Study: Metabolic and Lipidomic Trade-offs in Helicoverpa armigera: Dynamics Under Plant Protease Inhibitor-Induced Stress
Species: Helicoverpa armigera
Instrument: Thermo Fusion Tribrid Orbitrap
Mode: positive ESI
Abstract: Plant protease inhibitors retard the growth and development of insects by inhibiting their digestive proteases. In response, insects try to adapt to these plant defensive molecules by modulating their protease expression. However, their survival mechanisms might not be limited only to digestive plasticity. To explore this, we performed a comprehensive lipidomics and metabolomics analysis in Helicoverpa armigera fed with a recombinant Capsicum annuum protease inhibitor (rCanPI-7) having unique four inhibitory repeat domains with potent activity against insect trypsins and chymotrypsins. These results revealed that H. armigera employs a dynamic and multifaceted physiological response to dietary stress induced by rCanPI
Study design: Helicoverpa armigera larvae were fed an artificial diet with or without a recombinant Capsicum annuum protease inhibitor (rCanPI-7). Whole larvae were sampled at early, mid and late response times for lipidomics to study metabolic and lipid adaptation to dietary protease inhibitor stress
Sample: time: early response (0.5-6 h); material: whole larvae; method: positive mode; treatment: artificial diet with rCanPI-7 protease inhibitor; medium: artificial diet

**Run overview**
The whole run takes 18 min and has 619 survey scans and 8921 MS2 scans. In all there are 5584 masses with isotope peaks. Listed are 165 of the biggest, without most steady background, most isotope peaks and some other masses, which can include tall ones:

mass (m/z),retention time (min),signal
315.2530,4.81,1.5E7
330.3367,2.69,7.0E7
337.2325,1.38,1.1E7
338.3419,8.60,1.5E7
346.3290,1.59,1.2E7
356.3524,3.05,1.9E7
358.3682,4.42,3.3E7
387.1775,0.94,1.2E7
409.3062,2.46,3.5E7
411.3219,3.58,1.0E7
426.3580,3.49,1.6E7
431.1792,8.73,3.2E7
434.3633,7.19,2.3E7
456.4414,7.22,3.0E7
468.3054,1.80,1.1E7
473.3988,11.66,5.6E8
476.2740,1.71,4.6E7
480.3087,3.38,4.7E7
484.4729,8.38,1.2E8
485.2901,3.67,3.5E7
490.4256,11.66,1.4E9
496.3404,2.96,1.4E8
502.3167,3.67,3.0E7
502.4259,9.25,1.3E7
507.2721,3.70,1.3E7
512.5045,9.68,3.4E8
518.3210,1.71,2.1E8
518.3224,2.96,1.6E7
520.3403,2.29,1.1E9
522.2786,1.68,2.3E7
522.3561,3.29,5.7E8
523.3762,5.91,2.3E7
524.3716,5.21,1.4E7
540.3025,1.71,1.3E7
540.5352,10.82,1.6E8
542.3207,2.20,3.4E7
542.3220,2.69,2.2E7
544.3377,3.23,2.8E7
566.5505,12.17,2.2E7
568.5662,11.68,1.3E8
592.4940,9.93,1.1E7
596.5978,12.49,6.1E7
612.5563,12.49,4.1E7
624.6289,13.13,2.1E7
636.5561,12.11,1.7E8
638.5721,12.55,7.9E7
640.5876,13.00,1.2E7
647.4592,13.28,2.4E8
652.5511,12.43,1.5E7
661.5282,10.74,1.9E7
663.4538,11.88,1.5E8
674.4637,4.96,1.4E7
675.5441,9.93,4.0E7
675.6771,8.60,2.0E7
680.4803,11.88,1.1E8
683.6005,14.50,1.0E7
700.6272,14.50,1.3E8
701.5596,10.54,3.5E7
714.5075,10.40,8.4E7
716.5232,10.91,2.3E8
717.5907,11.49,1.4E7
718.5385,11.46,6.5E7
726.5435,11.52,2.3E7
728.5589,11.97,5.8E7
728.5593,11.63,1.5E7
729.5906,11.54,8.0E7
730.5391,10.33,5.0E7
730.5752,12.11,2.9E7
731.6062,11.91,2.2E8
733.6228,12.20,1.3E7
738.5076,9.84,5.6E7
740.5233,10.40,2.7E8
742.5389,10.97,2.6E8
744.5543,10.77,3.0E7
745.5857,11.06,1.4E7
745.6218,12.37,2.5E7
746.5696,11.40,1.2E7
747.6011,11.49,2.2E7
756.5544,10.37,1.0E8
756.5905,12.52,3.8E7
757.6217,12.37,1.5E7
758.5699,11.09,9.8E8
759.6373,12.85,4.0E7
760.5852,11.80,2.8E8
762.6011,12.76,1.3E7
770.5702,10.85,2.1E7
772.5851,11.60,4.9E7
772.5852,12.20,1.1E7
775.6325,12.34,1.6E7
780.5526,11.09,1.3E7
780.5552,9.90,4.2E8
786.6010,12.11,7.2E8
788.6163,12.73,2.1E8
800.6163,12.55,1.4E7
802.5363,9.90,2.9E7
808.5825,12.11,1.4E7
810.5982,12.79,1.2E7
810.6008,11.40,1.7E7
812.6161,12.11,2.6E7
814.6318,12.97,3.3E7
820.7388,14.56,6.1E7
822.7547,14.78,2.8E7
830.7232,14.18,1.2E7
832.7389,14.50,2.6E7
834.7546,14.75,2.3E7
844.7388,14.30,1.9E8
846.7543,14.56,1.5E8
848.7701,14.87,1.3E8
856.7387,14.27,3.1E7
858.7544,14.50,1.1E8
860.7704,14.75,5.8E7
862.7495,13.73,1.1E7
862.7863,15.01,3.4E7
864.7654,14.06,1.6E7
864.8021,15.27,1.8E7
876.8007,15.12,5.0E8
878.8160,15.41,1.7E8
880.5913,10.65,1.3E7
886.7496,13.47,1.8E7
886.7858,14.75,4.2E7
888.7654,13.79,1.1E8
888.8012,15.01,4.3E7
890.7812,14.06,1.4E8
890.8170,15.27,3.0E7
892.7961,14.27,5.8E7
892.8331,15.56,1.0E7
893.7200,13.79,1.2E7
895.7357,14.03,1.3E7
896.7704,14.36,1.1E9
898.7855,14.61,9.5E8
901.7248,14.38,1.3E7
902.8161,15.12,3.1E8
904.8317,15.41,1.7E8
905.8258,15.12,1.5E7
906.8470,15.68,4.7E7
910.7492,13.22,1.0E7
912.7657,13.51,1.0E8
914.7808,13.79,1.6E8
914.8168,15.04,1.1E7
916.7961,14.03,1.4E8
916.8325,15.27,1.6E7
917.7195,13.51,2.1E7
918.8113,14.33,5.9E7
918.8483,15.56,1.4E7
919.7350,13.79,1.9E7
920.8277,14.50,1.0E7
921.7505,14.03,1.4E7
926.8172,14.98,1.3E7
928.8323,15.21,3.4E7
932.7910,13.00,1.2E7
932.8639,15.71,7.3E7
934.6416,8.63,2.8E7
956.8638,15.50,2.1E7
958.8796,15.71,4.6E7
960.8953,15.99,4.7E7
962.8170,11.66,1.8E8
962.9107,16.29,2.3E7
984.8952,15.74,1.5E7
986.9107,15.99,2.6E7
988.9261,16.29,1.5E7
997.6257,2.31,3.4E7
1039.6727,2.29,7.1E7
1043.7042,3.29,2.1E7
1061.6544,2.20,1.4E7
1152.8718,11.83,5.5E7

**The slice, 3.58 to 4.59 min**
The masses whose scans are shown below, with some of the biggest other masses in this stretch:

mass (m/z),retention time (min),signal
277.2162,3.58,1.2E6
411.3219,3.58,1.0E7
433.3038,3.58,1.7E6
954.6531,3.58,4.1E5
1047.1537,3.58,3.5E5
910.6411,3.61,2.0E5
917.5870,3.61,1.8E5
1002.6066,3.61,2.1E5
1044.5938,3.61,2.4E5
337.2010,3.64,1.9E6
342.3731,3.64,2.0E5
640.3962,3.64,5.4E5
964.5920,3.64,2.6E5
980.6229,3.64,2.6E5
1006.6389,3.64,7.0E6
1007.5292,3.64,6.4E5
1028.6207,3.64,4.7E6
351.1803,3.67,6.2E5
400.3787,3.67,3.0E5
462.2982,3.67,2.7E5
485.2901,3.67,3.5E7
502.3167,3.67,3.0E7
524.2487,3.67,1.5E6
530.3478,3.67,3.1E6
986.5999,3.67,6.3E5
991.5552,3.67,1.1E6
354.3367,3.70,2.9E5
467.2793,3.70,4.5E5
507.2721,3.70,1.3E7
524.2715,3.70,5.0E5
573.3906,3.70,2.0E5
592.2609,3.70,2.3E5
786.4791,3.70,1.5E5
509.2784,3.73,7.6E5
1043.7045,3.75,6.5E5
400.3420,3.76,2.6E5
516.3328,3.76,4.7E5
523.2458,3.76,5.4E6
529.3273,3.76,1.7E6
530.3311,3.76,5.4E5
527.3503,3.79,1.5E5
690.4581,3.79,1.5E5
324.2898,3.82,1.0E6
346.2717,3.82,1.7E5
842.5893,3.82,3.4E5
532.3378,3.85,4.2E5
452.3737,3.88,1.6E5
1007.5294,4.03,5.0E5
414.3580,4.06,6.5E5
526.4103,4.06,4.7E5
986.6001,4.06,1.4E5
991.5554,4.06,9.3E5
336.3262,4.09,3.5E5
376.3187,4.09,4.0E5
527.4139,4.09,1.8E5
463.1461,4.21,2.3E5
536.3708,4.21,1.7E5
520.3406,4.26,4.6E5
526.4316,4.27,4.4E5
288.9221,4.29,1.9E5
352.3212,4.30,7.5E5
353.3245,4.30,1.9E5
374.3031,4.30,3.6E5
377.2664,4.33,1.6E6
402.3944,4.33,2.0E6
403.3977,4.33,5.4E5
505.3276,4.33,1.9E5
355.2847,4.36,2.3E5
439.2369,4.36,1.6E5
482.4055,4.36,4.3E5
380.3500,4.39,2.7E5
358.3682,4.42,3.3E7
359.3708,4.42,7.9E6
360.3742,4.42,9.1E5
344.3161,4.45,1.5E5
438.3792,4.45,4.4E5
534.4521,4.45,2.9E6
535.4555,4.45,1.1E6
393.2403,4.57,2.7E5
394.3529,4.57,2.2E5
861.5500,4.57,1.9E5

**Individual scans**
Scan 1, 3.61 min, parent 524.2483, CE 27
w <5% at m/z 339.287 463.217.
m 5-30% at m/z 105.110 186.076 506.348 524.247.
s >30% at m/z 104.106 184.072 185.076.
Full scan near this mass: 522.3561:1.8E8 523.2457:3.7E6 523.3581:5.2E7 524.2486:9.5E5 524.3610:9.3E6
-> Low-mass fragments fit 104.106 C5H14NO+. Possible markers: 104.106 (choline). Formula: undetermined. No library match. The spectrum may be mixed.

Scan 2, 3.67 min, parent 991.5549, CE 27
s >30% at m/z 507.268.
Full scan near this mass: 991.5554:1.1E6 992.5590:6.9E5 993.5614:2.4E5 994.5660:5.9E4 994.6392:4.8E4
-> [2M+Na]+ of C29H40O6, probably CCCc1ccc(C2OC(C(O)CO)C3OC(c4ccc(CCC)cc4)OC(CCC)C3O2)cc1. This ion alone may not settle the call. Estimated probability 0.71.
Peak formulas, by exact mass:
- 507.268 = C29H40NaO6+

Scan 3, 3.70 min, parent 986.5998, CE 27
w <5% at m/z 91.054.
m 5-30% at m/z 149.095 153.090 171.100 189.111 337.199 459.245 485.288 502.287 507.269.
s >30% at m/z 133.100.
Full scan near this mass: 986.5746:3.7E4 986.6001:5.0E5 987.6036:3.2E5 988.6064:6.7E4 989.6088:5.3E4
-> Appears at about the same time as scan 2, and the two masses fit one molecule, C29H40O6, as [2M+Na]+ there and [2M+NH4]+ here. [2M+NH4]+ of C29H40O6, probably CCCc1ccc(C2OC(C(O)CO)C3OC(c4ccc(CCC)cc4)OC(CCC)C3O2)cc1. This ion alone may not settle the call. Estimated probability 0.73.
Peak formulas, by exact mass:
- 485.288 = C29H41O6+
- 337.199 = C19H29O5+
- 189.111 = C9H17O4+
- 171.100 = C9H15O3+
- 153.090 = C9H13O2+
- 149.095 = C10H13O+
- 133.100 = C10H13+

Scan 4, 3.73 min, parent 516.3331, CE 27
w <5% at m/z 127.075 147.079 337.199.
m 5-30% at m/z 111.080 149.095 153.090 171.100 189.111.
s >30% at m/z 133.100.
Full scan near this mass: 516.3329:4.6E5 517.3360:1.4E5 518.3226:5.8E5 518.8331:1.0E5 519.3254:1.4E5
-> Low-mass fragments fit 171.100 C9H15O3+, 149.095 C10H13O+, 133.100 C10H13+, 111.080 C7H11O+. Ranked ion formulas (unconfirmed): C30H46NO6+, score 0.38. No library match.

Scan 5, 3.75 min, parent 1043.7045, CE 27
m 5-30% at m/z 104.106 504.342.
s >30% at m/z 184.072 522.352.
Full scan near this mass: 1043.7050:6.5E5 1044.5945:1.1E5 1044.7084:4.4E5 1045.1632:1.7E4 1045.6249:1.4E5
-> Ion formula C52H105N2O14P2+; adduct and structure open. Estimated probability 0.99.
Peak formulas, by exact mass:
- 504.342 = C26H51NO6P+
- 184.072 = C5H15NO4P+
- 104.106 = C5H14NO+

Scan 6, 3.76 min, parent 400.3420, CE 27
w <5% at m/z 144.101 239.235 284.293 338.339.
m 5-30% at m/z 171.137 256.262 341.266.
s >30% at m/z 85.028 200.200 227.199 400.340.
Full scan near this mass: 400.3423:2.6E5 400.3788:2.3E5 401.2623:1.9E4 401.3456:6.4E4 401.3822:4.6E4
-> CAR 16:0, C23H45NO4, [M+H]+; acylcarnitine by its class-specific fragments. The spectrum gives chain length, not branching or attachment site.
Peak formulas, by exact mass:
- 400.340 = precursor
- 341.266 = C20H37O4+ (loss of C3H9N)
- 338.339 = C22H44NO+ (loss of CH2O3)
- 256.262 = C16H34NO+
- 239.235 = C16H31O+
- 227.199 = C14H27O2+
- 200.200 = C12H26NO+
- 171.137 = C10H19O2+
- 85.028 = C4H5O2+

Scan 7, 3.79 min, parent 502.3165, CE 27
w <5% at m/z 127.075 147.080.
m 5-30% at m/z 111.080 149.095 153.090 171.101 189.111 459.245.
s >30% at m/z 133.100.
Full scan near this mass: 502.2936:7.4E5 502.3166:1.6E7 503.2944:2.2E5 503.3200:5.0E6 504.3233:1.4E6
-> Elutes with scan 2, and together they fit one molecule, C29H40O6, as [2M+Na]+ there and [M+NH4]+ here. C29H40O6, [M+NH4]+: CCCc1ccc(C2OC(C(O)CO)C3OC(c4ccc(CCC)cc4)OC(CCC)C3O2)cc1 or an isomer (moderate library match).
Peak formulas, by exact mass:
- 189.111 = C9H17O4+
- 171.101 = C9H15O3+
- 153.090 = C9H13O2+
- 149.095 = C10H13O+
- 147.080 = C10H11O+
- 133.100 = C10H13+

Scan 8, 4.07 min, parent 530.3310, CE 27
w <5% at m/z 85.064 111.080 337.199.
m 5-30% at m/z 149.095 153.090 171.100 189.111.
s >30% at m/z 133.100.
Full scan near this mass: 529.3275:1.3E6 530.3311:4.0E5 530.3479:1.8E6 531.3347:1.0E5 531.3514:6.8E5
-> Low-mass fragments fit 171.100 C9H15O3+, 149.095 C10H13O+, 133.100 C10H13+. Ranked ion formulas (unconfirmed): C27H48NO9+, score 0.30. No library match. The spectrum may be mixed.

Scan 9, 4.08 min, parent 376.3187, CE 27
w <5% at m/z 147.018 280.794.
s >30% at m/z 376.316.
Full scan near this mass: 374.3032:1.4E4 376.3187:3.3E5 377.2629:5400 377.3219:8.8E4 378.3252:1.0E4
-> Ion formula C22H43NNaO2+; adduct and structure open. This ion alone may not settle the call.

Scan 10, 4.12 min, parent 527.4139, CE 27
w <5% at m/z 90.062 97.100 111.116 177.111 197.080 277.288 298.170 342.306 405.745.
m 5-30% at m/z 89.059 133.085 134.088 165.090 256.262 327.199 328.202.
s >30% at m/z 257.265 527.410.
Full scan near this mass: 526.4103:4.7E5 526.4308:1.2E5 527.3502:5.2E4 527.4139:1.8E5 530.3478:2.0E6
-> Low-mass fragments fit 133.085 C6H13O3+, 111.116 C8H15+, 97.100 C7H13+, 89.059 C4H9O2+. Possible markers: 133.085 (polyethylene glycol unit), 89.059 (polyethylene glycol unit). Formula: undetermined. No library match.

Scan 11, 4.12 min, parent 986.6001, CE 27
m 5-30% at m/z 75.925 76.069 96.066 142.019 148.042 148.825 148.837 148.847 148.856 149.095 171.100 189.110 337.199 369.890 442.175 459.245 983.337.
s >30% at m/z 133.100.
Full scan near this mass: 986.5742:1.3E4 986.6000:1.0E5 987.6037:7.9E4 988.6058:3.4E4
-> [2M+NH4]+ of C29H40O6, probably CCCc1ccc(C2OC(C(O)CO)C3OC(c4ccc(CCC)cc4)OC(CCC)C3O2)cc1. This ion alone may not settle the call. Estimated probability 0.72.
Peak formulas, by exact mass:
- 337.199 = C19H29O5+
- 189.110 = C9H17O4+
- 171.100 = C9H15O3+
- 149.095 = C10H13O+
- 133.100 = C10H13+

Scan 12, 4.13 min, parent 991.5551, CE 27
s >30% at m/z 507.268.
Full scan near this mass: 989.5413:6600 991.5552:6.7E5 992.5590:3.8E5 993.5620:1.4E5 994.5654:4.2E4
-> Elutes with scan 11, and together they fit one molecule, C29H40O6, as [2M+NH4]+ there and [2M+Na]+ here. [2M+Na]+ of C29H40O6, probably CCCc1ccc(C2OC(C(O)CO)C3OC(c4ccc(CCC)cc4)OC(CCC)C3O2)cc1. This ion alone may not settle the call. Estimated probability 0.72.
Peak formulas, by exact mass:
- 507.268 = C29H40NaO6+

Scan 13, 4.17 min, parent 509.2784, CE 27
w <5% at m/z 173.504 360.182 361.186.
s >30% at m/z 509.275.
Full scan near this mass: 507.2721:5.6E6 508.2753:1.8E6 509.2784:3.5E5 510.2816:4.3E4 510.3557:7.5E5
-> Tentative composition C29H43NaO4P+. This ion alone may not settle the call.

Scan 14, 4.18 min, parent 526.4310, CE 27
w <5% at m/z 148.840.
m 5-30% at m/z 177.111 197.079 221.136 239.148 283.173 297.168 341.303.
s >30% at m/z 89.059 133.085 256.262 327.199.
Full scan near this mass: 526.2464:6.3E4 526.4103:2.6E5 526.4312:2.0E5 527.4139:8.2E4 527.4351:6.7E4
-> Tentative composition C27H60NO8+. Estimated probability 0.75. Likely class: Organooxygen compounds. The spectrum may be mixed.
Peak formulas, by exact mass:
- 327.199 = C14H31O8+
- 283.173 = C12H27O7+
- 256.262 = C16H34NO+
- 239.148 = C10H23O6+
- 197.079 = C10H13O4+

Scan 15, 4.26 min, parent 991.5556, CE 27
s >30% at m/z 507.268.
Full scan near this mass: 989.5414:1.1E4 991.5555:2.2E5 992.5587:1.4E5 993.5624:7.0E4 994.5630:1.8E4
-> Comes out with scan 11, and the two masses fit one molecule, C29H40O6, as [2M+NH4]+ there and [2M+Na]+ here. [2M+Na]+ of C29H40O6; best candidate, uncertain: CCCc1ccc(C2OC(C(O)CO)C3OC(c4ccc(CCC)cc4)OC(CCC)C3O2)cc1. This ion alone may not settle the call. Estimated probability 0.68.
Peak formulas, by exact mass:
- 507.268 = C29H40NaO6+

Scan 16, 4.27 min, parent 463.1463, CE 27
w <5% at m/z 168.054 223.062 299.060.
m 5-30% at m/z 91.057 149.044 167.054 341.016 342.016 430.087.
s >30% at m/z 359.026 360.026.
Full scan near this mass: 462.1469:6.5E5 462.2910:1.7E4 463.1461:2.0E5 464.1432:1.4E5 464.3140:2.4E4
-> Reads as siloxane background ion. Estimated probability 0.95.

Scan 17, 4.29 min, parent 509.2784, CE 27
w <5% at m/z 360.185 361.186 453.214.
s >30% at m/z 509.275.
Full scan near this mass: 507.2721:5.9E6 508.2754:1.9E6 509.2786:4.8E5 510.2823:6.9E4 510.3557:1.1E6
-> Tentative composition C29H40NaO6+. What was isolated is the M+2 isotope of that ion.

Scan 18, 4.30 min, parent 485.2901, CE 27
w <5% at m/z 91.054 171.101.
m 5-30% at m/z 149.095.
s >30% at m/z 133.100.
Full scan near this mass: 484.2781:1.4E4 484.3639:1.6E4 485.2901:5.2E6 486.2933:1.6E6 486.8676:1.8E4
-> This mass peaks at the same time as that of scan 2, and the two masses fit one molecule, C29H40O6, as [2M+Na]+ there and [M+H]+ here. [M+H]+ of C29H40O6; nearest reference C(CC)c1ccc(C2OC(C(O)CO)C3OC(c4ccc(CCC)cc4)OC(CCC)C3O2)cc1, or a close isomer.
Peak formulas, by exact mass:
- 149.095 = C10H13O+
- 133.100 = C10H13+
- 91.054 = C7H7+

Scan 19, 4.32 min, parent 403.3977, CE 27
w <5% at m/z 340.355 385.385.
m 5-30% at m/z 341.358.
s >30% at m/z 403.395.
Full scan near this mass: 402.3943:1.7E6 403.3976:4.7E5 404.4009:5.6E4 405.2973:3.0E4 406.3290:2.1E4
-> Ion formula C24H52NO3+; adduct and structure open. What was isolated is the M+1 isotope of that ion.

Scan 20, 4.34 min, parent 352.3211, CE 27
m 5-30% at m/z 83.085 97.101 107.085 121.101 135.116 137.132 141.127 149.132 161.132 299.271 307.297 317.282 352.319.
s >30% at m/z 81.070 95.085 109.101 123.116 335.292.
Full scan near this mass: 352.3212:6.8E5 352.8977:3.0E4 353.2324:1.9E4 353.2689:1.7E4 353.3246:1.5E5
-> A weak lead: FA 22:3, C22H38O2, [M+NH4]+. Estimated probability 0.55.
Peak formulas, by exact mass:
- 352.319 = precursor
- 335.292 = C22H39O2+ (loss of NH3)
- 317.282 = C22H37O+ (loss of H2O + NH3)
- 307.297 = C21H39O+ (loss of CH3NO)
- 299.271 = C22H35+ (loss of 2 H2O + NH3)
- 161.132 = C12H17+
- 149.132 = C11H17+
- 141.127 = C9H17O+
- 137.132 = C10H17+
- 135.116 = C10H15+
- 123.116 = C9H15+
- 121.101 = C9H13+
- 109.101 = C8H13+
- 107.085 = C8H11+
- 97.101 = C7H13+
- 95.085 = C7H11+
- 83.085 = C6H11+
- 81.070 = C6H9+

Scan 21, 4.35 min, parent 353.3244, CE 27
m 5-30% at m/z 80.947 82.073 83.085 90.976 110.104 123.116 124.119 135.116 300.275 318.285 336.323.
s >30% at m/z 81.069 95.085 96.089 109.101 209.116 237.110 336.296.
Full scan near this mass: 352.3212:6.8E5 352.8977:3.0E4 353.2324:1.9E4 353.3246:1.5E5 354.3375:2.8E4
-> Ion formula C22H42NO2+; adduct and structure open. What was isolated is the M+1 isotope of that ion.

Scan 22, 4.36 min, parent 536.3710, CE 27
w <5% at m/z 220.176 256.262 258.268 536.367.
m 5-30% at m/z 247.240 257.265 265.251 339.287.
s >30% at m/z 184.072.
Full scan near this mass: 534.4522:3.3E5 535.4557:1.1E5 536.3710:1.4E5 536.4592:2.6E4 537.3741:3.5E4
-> Likely formula C27H54NO7P ([M+H]+, ion C27H55NO7P+). Estimated probability 0.94. Likely class: Glycerophospholipids.
Peak formulas, by exact mass:
- 536.367 = precursor
- 339.287 = C21H39O3+
- 265.251 = C18H33O+
- 256.262 = C16H34NO+
- 247.240 = C18H31+
- 184.072 = C5H15NO4P+

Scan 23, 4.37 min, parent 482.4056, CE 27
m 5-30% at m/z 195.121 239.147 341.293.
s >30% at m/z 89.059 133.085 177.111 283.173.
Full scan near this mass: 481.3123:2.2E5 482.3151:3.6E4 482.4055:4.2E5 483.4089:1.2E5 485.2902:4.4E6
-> Likely formula C25H52O7 ([M+NH4]+, ion C25H56NO7+). Estimated probability 0.88.
Peak formulas, by exact mass:
- 283.173 = C12H27O7+
- 239.147 = C10H23O6+
- 195.121 = C8H19O5+
Candidates for C25H52O7 [M+NH4]+, with the chance of each:
- CCCCCCCCCCCCCOCCOCCOCCOCCOCCOCCO: 27%
- CCCCCCCCCCCC(C)OCCOCCOCCOCCOCCOCCO (in silico): 8%
- none of these: 65%

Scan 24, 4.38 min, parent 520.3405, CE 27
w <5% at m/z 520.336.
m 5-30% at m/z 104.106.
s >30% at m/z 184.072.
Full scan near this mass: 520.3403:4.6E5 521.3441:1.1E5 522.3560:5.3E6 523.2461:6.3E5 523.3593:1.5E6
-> Likely formula C26H50NO7P ([M+H]+, ion C26H51NO7P+). Estimated probability 0.96. Likely class: Glycerophospholipids.
Peak formulas, by exact mass:
- 520.336 = precursor
- 184.072 = C5H15NO4P+
- 104.106 = C5H14NO+

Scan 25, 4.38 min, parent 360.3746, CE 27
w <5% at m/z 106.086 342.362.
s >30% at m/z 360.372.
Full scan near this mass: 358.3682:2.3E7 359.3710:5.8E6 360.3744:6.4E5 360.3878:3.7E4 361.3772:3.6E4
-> Tentative composition C22H48NO2+. What was isolated is the M+2 isotope of that ion.

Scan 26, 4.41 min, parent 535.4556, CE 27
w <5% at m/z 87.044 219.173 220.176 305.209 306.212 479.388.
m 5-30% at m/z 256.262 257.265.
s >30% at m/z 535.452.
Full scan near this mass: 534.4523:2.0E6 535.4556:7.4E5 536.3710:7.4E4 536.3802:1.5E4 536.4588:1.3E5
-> Tentative composition C33H60NO4+. What was isolated is the M+1 isotope of that ion. Estimated probability 0.85.

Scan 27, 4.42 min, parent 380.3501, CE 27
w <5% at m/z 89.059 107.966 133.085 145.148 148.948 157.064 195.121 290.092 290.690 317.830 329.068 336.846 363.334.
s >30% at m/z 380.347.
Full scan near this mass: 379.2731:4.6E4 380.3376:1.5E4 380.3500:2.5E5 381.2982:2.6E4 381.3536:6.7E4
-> Ion formula C22H47NNaO2+; adduct and structure open. This ion alone may not settle the call.

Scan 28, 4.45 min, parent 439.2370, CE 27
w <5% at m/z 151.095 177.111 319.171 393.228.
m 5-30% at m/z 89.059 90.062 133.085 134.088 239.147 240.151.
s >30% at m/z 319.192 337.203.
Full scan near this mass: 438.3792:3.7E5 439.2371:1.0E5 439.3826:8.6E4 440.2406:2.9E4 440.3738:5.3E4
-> Low-mass fragments fit 133.085 C6H13O3+, 89.059 C4H9O2+. Possible markers: 133.085 (polyethylene glycol unit), 89.059 (polyethylene glycol unit). Formula: undetermined. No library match.

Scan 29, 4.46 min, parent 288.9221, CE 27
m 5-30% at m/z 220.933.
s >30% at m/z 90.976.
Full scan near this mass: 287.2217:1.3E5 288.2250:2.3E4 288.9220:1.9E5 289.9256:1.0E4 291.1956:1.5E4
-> Reads as inorganic or metal-containing ion. Estimated probability 0.65.

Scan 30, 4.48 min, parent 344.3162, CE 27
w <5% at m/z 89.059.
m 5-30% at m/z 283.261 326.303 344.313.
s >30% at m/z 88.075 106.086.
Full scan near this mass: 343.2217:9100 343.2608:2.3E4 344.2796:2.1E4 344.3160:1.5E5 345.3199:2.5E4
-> [M+H]+ of C20H41NO3; probably N,N-bis(2-hydroxyethyl)hexadecanamide, CCCCCCCCCCCCCCCC(=O)N(CCO)CCO or a near isomer. Estimated probability 0.78. Likely class: Fatty Acyls.
Peak formulas, by exact mass:
- 344.313 = precursor
- 326.303 = C20H40NO2+ (loss of H2O)
- 283.261 = C18H35O2+ (loss of C2H7NO)
- 106.086 = C4H12NO2+
- 88.075 = C4H10NO+

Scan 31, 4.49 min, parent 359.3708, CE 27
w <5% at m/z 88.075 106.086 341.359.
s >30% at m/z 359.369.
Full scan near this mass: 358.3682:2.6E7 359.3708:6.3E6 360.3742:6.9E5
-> Ion formula C22H48NO2+; adduct and structure open. What was isolated is the M+1 isotope of that ion.

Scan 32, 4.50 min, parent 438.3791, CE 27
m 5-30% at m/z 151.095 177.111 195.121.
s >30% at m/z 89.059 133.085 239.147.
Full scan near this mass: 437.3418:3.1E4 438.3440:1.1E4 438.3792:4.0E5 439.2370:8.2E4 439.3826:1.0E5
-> Likely formula C23H48O6 ([M+NH4]+, ion C23H52NO6+). Estimated probability 0.89.
Peak formulas, by exact mass:
- 239.147 = C10H23O6+
- 195.121 = C8H19O5+
- 151.095 = C6H15O4+
Candidates for C23H48O6 [M+NH4]+, with the chance of each:
- 2-[2-[2-[2-(2-tridecoxyethoxy)ethoxy]ethoxy]ethoxy]ethanol, CCCCCCCCCCCCCOCCOCCOCCOCCOCCO: 20%
- CCCCCCCCCCCC(C)OCCOCCOCCOCCOCCO (in silico): 11%
- none of these: 69%

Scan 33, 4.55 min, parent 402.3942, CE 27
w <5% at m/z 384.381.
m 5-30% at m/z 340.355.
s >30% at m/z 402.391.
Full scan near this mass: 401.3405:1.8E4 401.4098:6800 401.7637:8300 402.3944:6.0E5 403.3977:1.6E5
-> Likely formula C24H51NO3 ([M+H]+, ion C24H52NO3+). Estimated probability 0.95.
Peak formulas, by exact mass:
- 402.391 = precursor
- 384.381 = C24H50NO2+ (loss of H2O)
- 340.355 = C22H46NO+ (loss of C2H6O2)
Candidates for C24H51NO3 [M+H]+, with the chance of each:
- 2-[2-(2-hydroxyethoxy)ethyl-octadecylamino]ethanol, CCCCCCCCCCCCCCCCCCN(CCO)CCOCCO: 49%
- none of these: 51%

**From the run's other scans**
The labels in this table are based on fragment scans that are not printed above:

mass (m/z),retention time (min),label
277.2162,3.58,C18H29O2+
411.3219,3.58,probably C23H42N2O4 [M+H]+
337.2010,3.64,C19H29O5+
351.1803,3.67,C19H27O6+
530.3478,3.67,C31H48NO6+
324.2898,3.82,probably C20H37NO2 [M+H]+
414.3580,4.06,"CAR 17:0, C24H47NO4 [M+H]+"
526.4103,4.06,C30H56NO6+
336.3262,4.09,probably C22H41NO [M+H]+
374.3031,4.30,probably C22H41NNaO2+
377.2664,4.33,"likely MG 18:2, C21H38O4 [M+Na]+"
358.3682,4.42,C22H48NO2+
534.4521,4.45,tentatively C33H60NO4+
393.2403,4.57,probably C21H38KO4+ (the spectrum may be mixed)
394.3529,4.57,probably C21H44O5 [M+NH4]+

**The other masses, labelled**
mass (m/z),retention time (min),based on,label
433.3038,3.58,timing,probably [M+Na]+ of the molecule that gives 411.3219 (C23H42N2O4)
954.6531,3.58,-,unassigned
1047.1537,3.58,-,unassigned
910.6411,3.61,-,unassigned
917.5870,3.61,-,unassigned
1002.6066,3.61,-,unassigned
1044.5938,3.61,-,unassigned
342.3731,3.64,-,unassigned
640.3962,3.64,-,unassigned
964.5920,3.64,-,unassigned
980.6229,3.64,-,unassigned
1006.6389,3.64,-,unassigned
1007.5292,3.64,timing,probably [2M+K]+ of the molecule that gives 991.5552 (C29H40O6)
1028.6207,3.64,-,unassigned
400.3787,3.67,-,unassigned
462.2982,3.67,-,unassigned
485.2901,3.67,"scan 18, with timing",probably [M+H]+ of the molecule that gives 991.5552 (C29H40O6)
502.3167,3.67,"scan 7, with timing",probably [M+NH4]+ of the molecule that gives 991.5552 (C29H40O6)
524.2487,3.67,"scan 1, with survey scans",probably an isotope peak of 523.2458
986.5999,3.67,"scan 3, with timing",probably [2M+NH4]+ of the molecule that gives 991.5552 (C29H40O6)
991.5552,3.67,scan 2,"likely CCCc1ccc(C2OC(C(O)CO)C3OC(c4ccc(CCC)cc4)OC(CCC)C3O2)cc1, C29H40O6 [2M+Na]+"
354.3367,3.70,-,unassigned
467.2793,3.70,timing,probably [M+H-H2O]+ of the molecule that gives 991.5552 (C29H40O6)
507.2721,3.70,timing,probably [M+Na]+ of the molecule that gives 991.5552 (C29H40O6)
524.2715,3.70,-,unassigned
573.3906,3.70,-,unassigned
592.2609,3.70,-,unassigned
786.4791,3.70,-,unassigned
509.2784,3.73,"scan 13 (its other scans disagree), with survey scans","probably an isotope peak of 507.2721, and not the ion that its scan alone suggests"
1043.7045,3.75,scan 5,C52H105N2O14P2+
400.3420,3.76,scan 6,"CAR 16:0, C23H45NO4 [M+H]+"
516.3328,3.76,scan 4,unassigned
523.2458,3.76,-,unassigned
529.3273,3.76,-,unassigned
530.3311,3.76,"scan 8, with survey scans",probably an isotope peak of 529.3273
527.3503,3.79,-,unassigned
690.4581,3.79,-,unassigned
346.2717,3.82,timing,probably [M+Na]+ of the molecule that gives 324.2898 (C20H37NO2)
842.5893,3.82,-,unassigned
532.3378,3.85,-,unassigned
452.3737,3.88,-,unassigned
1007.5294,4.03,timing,probably [2M+K]+ of the molecule that gives 991.5554 (C29H40O6)
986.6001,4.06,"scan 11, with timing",probably [2M+NH4]+ of the molecule that gives 991.5554 (C29H40O6)
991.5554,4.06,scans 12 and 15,"likely CCCc1ccc(C2OC(C(O)CO)C3OC(c4ccc(CCC)cc4)OC(CCC)C3O2)cc1, C29H40O6 [2M+Na]+"
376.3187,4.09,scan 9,probably C22H43NNaO2+
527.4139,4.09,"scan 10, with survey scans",probably an isotope peak of 526.4103
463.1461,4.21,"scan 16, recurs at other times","probably a siloxane background ion (perhaps background, or a peak's tail)"
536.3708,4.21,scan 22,probably C27H54NO7P [M+H]+
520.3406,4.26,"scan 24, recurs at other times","probably C26H50NO7P [M+H]+ (perhaps background, or a peak's tail)"
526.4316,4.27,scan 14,tentatively C27H60NO8+ (the spectrum may be mixed)
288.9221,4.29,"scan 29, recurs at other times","probably an inorganic or metal-containing ion (perhaps background, or a peak's tail)"
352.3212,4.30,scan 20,"tentatively FA 22:3, C22H38O2 [M+NH4]+"
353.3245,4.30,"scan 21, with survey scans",probably an isotope peak of 352.3212
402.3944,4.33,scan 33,probably C24H51NO3 [M+H]+
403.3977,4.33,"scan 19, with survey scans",probably an isotope peak of 402.3944
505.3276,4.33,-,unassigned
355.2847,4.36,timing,probably [M+H]+ of the molecule that gives 377.2664 (likely MG 18:2)
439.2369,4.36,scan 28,unassigned
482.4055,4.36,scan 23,probably C25H52O7 [M+NH4]+
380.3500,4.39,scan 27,probably C22H47NNaO2+
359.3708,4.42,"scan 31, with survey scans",probably an isotope peak of 358.3682
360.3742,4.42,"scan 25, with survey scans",probably an isotope peak of 358.3682
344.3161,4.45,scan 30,"likely N,N-bis(2-hydroxyethyl)hexadecanamide or an isomer, C20H41NO3 [M+H]+, usually a lab contaminant"
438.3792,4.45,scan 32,probably C23H48O6 [M+NH4]+
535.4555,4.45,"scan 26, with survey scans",probably an isotope peak of 534.4521
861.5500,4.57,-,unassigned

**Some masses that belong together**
- At 3.58 min, 2 masses probably come from one molecule, C23H42N2O4: 411.3219 [M+H]+ and 433.3038 [M+Na]+.
- At 3.67 min, 7 masses probably come from one molecule, likely CCCc1ccc(C2OC(C(O)CO)C3OC(c4ccc(CCC)cc4)OC(CCC)C3O2)cc1 (C29H40O6): 991.5552 [2M+Na]+, 485.2901 [M+H]+, 507.2721 [M+Na]+, 502.3167 [M+NH4]+, 467.2793 [M+H-H2O]+, 986.5999 [2M+NH4]+ and 1007.5292 [2M+K]+.
- At 3.82 min, 2 masses probably come from one molecule, C20H37NO2: 324.2898 [M+H]+ and 346.2717 [M+Na]+.
- At 4.06 min, 3 masses probably come from one molecule, likely CCCc1ccc(C2OC(C(O)CO)C3OC(c4ccc(CCC)cc4)OC(CCC)C3O2)cc1 (C29H40O6): 991.5554 [2M+Na]+, 986.6001 [2M+NH4]+ and 1007.5294 [2M+K]+.
- At 4.33 min, 2 masses probably come from one molecule, likely MG 18:2 (C21H38O4): 377.2664 [M+Na]+ and 355.2847 [M+H]+.